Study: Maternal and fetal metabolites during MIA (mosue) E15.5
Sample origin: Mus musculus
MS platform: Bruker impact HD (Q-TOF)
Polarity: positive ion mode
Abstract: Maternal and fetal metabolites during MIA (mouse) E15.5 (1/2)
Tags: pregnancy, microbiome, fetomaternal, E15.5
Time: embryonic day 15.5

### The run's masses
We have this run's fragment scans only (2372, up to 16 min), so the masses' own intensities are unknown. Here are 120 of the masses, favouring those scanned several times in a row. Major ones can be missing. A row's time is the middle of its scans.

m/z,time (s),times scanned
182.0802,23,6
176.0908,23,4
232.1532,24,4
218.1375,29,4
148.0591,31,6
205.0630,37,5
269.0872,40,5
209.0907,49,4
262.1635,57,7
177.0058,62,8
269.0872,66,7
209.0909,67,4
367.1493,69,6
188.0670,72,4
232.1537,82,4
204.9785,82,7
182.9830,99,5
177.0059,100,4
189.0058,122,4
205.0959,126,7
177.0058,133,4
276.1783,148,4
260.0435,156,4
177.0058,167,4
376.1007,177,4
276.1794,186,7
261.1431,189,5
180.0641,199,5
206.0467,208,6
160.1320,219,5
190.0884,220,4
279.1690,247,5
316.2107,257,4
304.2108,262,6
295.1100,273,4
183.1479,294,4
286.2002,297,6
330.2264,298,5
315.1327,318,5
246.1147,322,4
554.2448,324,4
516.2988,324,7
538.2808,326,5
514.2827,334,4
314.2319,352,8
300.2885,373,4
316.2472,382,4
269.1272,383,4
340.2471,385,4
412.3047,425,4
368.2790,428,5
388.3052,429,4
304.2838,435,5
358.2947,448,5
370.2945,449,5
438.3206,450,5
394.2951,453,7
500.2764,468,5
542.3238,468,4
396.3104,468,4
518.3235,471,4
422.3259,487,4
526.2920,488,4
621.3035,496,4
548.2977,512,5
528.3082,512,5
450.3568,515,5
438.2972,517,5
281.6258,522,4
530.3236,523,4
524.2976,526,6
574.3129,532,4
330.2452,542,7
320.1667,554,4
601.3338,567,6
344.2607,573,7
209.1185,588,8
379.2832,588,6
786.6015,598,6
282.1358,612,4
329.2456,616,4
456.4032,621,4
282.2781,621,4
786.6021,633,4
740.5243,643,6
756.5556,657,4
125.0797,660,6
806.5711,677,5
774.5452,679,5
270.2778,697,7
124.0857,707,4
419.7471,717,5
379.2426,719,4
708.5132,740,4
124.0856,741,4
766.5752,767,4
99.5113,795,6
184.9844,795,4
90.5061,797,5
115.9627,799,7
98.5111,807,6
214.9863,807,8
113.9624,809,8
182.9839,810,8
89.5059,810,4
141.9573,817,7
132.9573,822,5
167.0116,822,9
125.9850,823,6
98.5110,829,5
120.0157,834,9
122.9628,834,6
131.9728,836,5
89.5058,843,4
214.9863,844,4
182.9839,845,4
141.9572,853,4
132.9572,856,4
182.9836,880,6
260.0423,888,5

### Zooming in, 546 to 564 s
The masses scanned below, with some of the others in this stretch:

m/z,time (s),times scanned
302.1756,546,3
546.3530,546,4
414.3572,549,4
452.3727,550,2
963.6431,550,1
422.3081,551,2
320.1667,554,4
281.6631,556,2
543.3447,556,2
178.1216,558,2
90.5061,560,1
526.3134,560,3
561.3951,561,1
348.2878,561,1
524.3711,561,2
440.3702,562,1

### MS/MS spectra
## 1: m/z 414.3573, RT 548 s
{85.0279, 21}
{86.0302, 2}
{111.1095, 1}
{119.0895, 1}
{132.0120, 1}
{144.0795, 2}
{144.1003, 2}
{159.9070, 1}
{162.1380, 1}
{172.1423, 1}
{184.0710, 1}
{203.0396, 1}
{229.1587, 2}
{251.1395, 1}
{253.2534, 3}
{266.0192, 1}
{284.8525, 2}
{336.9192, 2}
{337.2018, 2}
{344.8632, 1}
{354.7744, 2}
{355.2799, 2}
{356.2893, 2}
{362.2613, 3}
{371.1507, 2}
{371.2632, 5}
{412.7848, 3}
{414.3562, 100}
[M+H]+ of CAR 17:0, C24H47NO4 (rule-based lipid annotation).
Assigned peaks: 414.3562: precursor; 355.2799: C21H39O4+ (loss of C3H9N); 144.1003: C7H14NO2+; 144.0795: C10H10N+; 85.0279: C4H5O2+

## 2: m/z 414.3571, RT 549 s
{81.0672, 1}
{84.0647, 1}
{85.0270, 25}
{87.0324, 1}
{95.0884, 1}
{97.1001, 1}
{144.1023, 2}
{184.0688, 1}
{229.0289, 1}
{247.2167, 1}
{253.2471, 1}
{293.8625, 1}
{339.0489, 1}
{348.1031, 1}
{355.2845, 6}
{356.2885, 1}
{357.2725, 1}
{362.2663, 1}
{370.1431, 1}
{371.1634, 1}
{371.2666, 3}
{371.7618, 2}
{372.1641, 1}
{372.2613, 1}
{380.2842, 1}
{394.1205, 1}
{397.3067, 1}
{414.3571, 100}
[M+H]+ of CAR 17:0, C24H47NO4 (rule-based lipid annotation).
Assigned peaks: 414.3571: precursor; 355.2845: C21H39O4+ (loss of C3H9N); 85.0270: C4H5O2+

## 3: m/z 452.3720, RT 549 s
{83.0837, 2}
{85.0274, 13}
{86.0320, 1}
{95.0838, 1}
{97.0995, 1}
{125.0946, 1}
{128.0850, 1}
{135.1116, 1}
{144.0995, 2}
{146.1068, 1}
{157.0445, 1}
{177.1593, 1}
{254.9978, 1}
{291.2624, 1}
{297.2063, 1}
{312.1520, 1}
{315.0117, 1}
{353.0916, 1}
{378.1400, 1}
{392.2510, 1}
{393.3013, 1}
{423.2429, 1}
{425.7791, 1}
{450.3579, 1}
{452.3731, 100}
Fragments are those of a acylcarnitine. Mass fits CAR 20:2, C27H49NO4, as [M+H]+. The chain is known only by its carbons and double bonds.
Assigned peaks: 452.3731: precursor; 144.0995: C7H14NO2+; 125.0946: C8H13O+; 97.0995: C7H13+; 85.0274: C4H5O2+; 83.0837: C6H11+

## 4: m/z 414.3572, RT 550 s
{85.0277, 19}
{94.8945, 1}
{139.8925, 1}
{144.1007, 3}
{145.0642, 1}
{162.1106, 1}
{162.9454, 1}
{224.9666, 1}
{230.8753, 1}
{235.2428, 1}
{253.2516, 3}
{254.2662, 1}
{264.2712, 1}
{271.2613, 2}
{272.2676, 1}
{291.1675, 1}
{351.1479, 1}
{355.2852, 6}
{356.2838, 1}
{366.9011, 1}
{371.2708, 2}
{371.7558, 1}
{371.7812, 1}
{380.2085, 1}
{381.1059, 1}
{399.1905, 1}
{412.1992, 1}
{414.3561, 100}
acylcarnitine; CAR 17:0; C24H47NO4; [M+H]+.
Assigned peaks: 414.3561: precursor; 271.2613: C17H35O2+; 253.2516: C17H33O+; 162.1106: C7H16NO3+; 144.1007: C7H14NO2+; 85.0277: C4H5O2+

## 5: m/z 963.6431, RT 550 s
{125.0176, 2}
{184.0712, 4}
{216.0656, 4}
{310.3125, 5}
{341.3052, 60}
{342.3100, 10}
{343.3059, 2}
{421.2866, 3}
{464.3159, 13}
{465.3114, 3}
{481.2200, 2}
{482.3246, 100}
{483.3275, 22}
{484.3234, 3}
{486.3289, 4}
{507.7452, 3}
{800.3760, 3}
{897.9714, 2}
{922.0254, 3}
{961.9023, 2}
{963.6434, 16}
Ion formula C46H97N2O14P2+; adduct and structure open. Estimated probability 0.95. Class: Glycerophospholipids.

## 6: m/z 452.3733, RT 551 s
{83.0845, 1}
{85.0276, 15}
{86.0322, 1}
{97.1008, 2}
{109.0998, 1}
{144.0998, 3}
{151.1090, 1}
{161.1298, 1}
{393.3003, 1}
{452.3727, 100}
Level 3: CAR 20:2 | C27H49NO4 | [M+H]+.
Assigned peaks: 452.3727: precursor; 144.0998: C7H14NO2+; 109.0998: C8H13+; 97.1008: C7H13+; 85.0276: C4H5O2+; 83.0845: C6H11+

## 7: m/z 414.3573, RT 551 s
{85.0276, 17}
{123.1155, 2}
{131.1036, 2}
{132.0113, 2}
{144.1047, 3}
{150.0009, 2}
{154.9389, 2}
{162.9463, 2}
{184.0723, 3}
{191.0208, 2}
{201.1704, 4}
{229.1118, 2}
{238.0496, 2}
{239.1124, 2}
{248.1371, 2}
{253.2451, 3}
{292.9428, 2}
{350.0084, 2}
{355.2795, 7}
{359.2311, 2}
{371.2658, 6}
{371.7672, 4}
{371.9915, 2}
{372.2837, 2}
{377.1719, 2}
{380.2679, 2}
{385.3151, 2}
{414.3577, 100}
Ion formula probably C24H48NO4+.

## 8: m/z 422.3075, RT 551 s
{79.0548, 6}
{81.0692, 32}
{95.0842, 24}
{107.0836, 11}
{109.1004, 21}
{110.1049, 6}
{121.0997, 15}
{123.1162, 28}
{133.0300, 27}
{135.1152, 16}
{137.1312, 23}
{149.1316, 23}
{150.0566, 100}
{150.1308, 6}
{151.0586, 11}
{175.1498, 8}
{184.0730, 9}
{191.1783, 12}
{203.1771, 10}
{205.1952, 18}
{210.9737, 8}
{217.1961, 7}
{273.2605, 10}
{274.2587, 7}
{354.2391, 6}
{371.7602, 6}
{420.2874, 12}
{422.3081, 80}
Ion formula probably C25H44NO2S+. Estimated probability 0.54.
Chance of each structure for C25H43NO2S [M+H]+: CSCCC(NCC=C(C)CCC=C(C)CCC=C(C)CCC=C(C)C)C(=O)O (in silico), p=12%; not listed, p=88%
Assigned peaks: 422.3081: precursor; 273.2605: C17H37S+; 217.1961: C13H29S+; 203.1771: C15H23+; 191.1783: C14H23+; 175.1498: C10H23S+; 150.0566: C5H12NO2S+; 149.1316: C11H17+; 137.1312: C10H17+; 135.1152: C10H15+; 133.0300: C5H9O2S+; 123.1162: C9H15+; 121.0997: C9H13+; 109.1004: C8H13+; 107.0836: C8H11+; 95.0842: C7H11+; 81.0692: C6H9+; 79.0548: C6H7+

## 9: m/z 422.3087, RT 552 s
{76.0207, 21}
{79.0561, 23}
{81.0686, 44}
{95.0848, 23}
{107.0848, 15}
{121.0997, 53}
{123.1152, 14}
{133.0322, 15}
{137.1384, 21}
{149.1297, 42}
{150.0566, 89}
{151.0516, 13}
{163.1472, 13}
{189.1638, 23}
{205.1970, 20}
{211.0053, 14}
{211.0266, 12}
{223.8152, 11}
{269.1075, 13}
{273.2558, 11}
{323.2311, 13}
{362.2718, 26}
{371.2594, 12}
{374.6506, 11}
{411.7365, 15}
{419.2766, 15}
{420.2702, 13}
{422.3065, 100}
Low-mass fragments fit 163.1472 C12H19+, 107.0848 C8H11+, 95.0848 C7H11+. Ranked ion formulas (unconfirmed): C25H44NO2S+, score 0.09. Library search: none.

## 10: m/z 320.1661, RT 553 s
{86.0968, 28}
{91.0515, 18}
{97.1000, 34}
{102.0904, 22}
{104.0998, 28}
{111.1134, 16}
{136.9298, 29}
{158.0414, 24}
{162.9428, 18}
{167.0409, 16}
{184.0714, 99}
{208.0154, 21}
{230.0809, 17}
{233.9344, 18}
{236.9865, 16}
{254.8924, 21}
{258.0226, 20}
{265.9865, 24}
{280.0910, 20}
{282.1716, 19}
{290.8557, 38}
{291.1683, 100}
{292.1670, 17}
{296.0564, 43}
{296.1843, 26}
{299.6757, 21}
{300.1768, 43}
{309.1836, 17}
Low-mass fragments fit 97.1000 C7H13+, 86.0968 C5H12N+. No formula scored well. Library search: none.

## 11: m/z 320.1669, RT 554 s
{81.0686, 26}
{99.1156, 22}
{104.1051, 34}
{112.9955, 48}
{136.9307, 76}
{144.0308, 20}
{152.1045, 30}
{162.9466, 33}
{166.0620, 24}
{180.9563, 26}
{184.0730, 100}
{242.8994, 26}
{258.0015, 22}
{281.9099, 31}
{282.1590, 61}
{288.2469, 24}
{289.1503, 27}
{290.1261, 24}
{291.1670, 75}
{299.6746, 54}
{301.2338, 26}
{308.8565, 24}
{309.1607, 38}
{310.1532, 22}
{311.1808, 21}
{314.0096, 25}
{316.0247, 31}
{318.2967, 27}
Low-mass fragments fit 104.1051 C5H14NO+, 99.1156 C7H15+. Often a marker: 104.1051 (choline); isomers are possible. No formula scored well. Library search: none.

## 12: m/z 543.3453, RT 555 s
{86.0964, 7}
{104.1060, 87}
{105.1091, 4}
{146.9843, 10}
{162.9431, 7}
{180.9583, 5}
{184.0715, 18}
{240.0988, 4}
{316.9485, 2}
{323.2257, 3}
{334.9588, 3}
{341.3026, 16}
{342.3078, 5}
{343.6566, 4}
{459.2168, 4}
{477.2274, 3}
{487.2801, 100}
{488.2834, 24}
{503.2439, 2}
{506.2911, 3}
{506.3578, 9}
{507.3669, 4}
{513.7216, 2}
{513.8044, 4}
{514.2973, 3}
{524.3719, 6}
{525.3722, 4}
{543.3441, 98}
Neutral losses: C4H8 to 487.2801. Low-mass fragments fit 104.1060 C5H14NO+, 86.0964 C5H12N+. Often a marker: 104.1060 (choline); isomers are possible. No formula scored well. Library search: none.

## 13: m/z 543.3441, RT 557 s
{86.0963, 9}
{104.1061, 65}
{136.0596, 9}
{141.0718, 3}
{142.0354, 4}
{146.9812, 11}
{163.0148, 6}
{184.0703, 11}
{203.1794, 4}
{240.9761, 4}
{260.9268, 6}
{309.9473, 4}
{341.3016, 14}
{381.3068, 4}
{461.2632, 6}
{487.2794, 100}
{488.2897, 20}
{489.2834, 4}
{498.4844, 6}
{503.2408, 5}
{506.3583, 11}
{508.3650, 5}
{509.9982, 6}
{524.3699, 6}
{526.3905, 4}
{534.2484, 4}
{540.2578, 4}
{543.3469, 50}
Neutral losses: C4H8 to 487.2794. Low-mass fragments fit 104.1061 C5H14NO+, 86.0963 C5H12N+. Often a marker: 104.1061 (choline); isomers are possible. Ranked ion formulas (unconfirmed): C28H51N2O6S+, score 0.23. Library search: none.

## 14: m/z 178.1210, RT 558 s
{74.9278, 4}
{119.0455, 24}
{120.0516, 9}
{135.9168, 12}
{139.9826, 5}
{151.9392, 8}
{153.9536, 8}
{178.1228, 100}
Ion formula probably C11H16NO+. A better scan would help confirm this.

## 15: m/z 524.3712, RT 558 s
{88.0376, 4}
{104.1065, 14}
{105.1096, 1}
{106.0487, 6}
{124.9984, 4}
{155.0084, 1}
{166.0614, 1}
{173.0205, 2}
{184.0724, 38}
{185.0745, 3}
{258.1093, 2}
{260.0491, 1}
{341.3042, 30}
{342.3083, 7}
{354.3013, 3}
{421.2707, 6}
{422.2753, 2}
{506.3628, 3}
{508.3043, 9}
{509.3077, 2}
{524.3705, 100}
Fragments are those of a lysophosphatidylcholine. Mass fits LPC 18:0, C26H54NO7P, as [M+H]+. The spectrum gives chain length, not branching or attachment site.
Assigned peaks: 524.3705: precursor; 341.3042: C21H41O3+; 184.0724: C5H15NO4P+; 173.0205: C3H10O6P+; 124.9984: C2H6O4P+; 106.0487: C3H8NO3+; 104.1065: C5H14NO+; 88.0376: C3H6NO2+

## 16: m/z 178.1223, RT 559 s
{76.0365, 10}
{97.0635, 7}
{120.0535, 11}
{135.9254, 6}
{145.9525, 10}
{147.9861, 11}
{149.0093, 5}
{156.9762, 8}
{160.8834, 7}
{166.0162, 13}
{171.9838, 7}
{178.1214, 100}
Ion formula probably C11H16NO+. A better scan would help confirm this.

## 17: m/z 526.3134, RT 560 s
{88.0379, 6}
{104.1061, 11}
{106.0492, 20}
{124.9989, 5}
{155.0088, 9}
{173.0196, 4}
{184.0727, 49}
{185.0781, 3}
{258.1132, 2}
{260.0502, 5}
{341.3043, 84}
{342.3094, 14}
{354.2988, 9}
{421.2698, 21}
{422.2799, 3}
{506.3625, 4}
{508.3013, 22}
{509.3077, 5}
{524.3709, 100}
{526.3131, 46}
Ion formula C24H49NO9P+; adduct and structure open. Estimated probability 1.00. Class: Glycerophospholipids.
Assigned peaks: 526.3131: precursor; 508.3013: C24H47NO8P+ (loss of H2O); 421.2698: C21H42O6P+; 354.2988: C21H40NO3+; 341.3043: C21H41O3+; 260.0502: C6H15NO8P+; 184.0727: C5H15NO4P+; 173.0196: C3H10O6P+; 155.0088: C3H8O5P+; 124.9989: C2H6O4P+; 106.0492: C3H8NO3+; 104.1061: C5H14NO+; 88.0379: C3H6NO2+

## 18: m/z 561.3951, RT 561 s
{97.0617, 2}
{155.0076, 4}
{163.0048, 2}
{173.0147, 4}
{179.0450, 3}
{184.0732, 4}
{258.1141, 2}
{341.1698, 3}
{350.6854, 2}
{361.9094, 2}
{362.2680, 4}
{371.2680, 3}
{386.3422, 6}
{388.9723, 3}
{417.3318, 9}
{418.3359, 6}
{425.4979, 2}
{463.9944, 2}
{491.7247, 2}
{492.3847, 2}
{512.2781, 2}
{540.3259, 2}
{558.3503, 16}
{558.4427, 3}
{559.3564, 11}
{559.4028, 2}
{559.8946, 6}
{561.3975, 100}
Ion formula probably C28H58NaO9+. Another ion of the same compound would help confirm this.

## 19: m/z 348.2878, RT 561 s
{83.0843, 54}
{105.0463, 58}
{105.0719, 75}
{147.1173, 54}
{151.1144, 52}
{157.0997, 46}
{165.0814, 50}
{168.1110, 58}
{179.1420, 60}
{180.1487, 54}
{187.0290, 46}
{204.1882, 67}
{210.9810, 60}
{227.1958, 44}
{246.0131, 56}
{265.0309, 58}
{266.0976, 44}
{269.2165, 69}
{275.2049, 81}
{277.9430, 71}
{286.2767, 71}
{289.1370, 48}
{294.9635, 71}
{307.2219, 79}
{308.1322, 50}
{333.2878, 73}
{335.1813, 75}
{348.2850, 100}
Ion formula probably C22H38NO2+. Some main peaks are unassigned, so the spectrum may be mixed.

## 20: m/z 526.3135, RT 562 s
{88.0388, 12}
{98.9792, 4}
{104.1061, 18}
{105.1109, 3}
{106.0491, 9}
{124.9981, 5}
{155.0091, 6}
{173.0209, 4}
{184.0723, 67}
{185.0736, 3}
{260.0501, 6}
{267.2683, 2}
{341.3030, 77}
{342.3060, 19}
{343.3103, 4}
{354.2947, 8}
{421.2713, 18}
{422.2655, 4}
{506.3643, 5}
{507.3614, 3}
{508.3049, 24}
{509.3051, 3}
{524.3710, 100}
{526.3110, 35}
Ion formula C24H49NO9P+; adduct and structure open. Estimated probability 1.00. Class: Glycerophospholipids.
Assigned peaks: 526.3110: precursor; 421.2713: C21H42O6P+; 354.2947: C21H40NO3+; 341.3030: C21H41O3+; 260.0501: C6H15NO8P+; 184.0723: C5H15NO4P+; 155.0091: C3H8O5P+; 124.9981: C2H6O4P+; 106.0491: C3H8NO3+; 104.1061: C5H14NO+; 88.0388: C3H6NO2+

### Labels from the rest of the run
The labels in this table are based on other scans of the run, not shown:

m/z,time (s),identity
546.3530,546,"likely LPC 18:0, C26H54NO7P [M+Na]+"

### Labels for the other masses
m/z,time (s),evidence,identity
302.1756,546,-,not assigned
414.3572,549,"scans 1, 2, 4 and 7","CAR 17:0, C24H47NO4 [M+H]+"
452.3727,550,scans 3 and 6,"CAR 20:2, C27H49NO4 [M+H]+"
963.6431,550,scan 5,C46H97N2O14P2+
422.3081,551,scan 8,tentatively C25H44NO2S+
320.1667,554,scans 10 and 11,not assigned
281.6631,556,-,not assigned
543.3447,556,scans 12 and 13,not assigned
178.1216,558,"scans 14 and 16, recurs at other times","tentatively C11H16NO+ (perhaps background, or a peak's tail)"
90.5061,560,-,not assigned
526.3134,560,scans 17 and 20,C24H49NO9P+
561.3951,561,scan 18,tentatively C28H58NaO9+
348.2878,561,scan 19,tentatively C22H38NO2+ (the spectrum may be mixed)
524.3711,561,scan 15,"LPC 18:0, C26H54NO7P [M+H]+"
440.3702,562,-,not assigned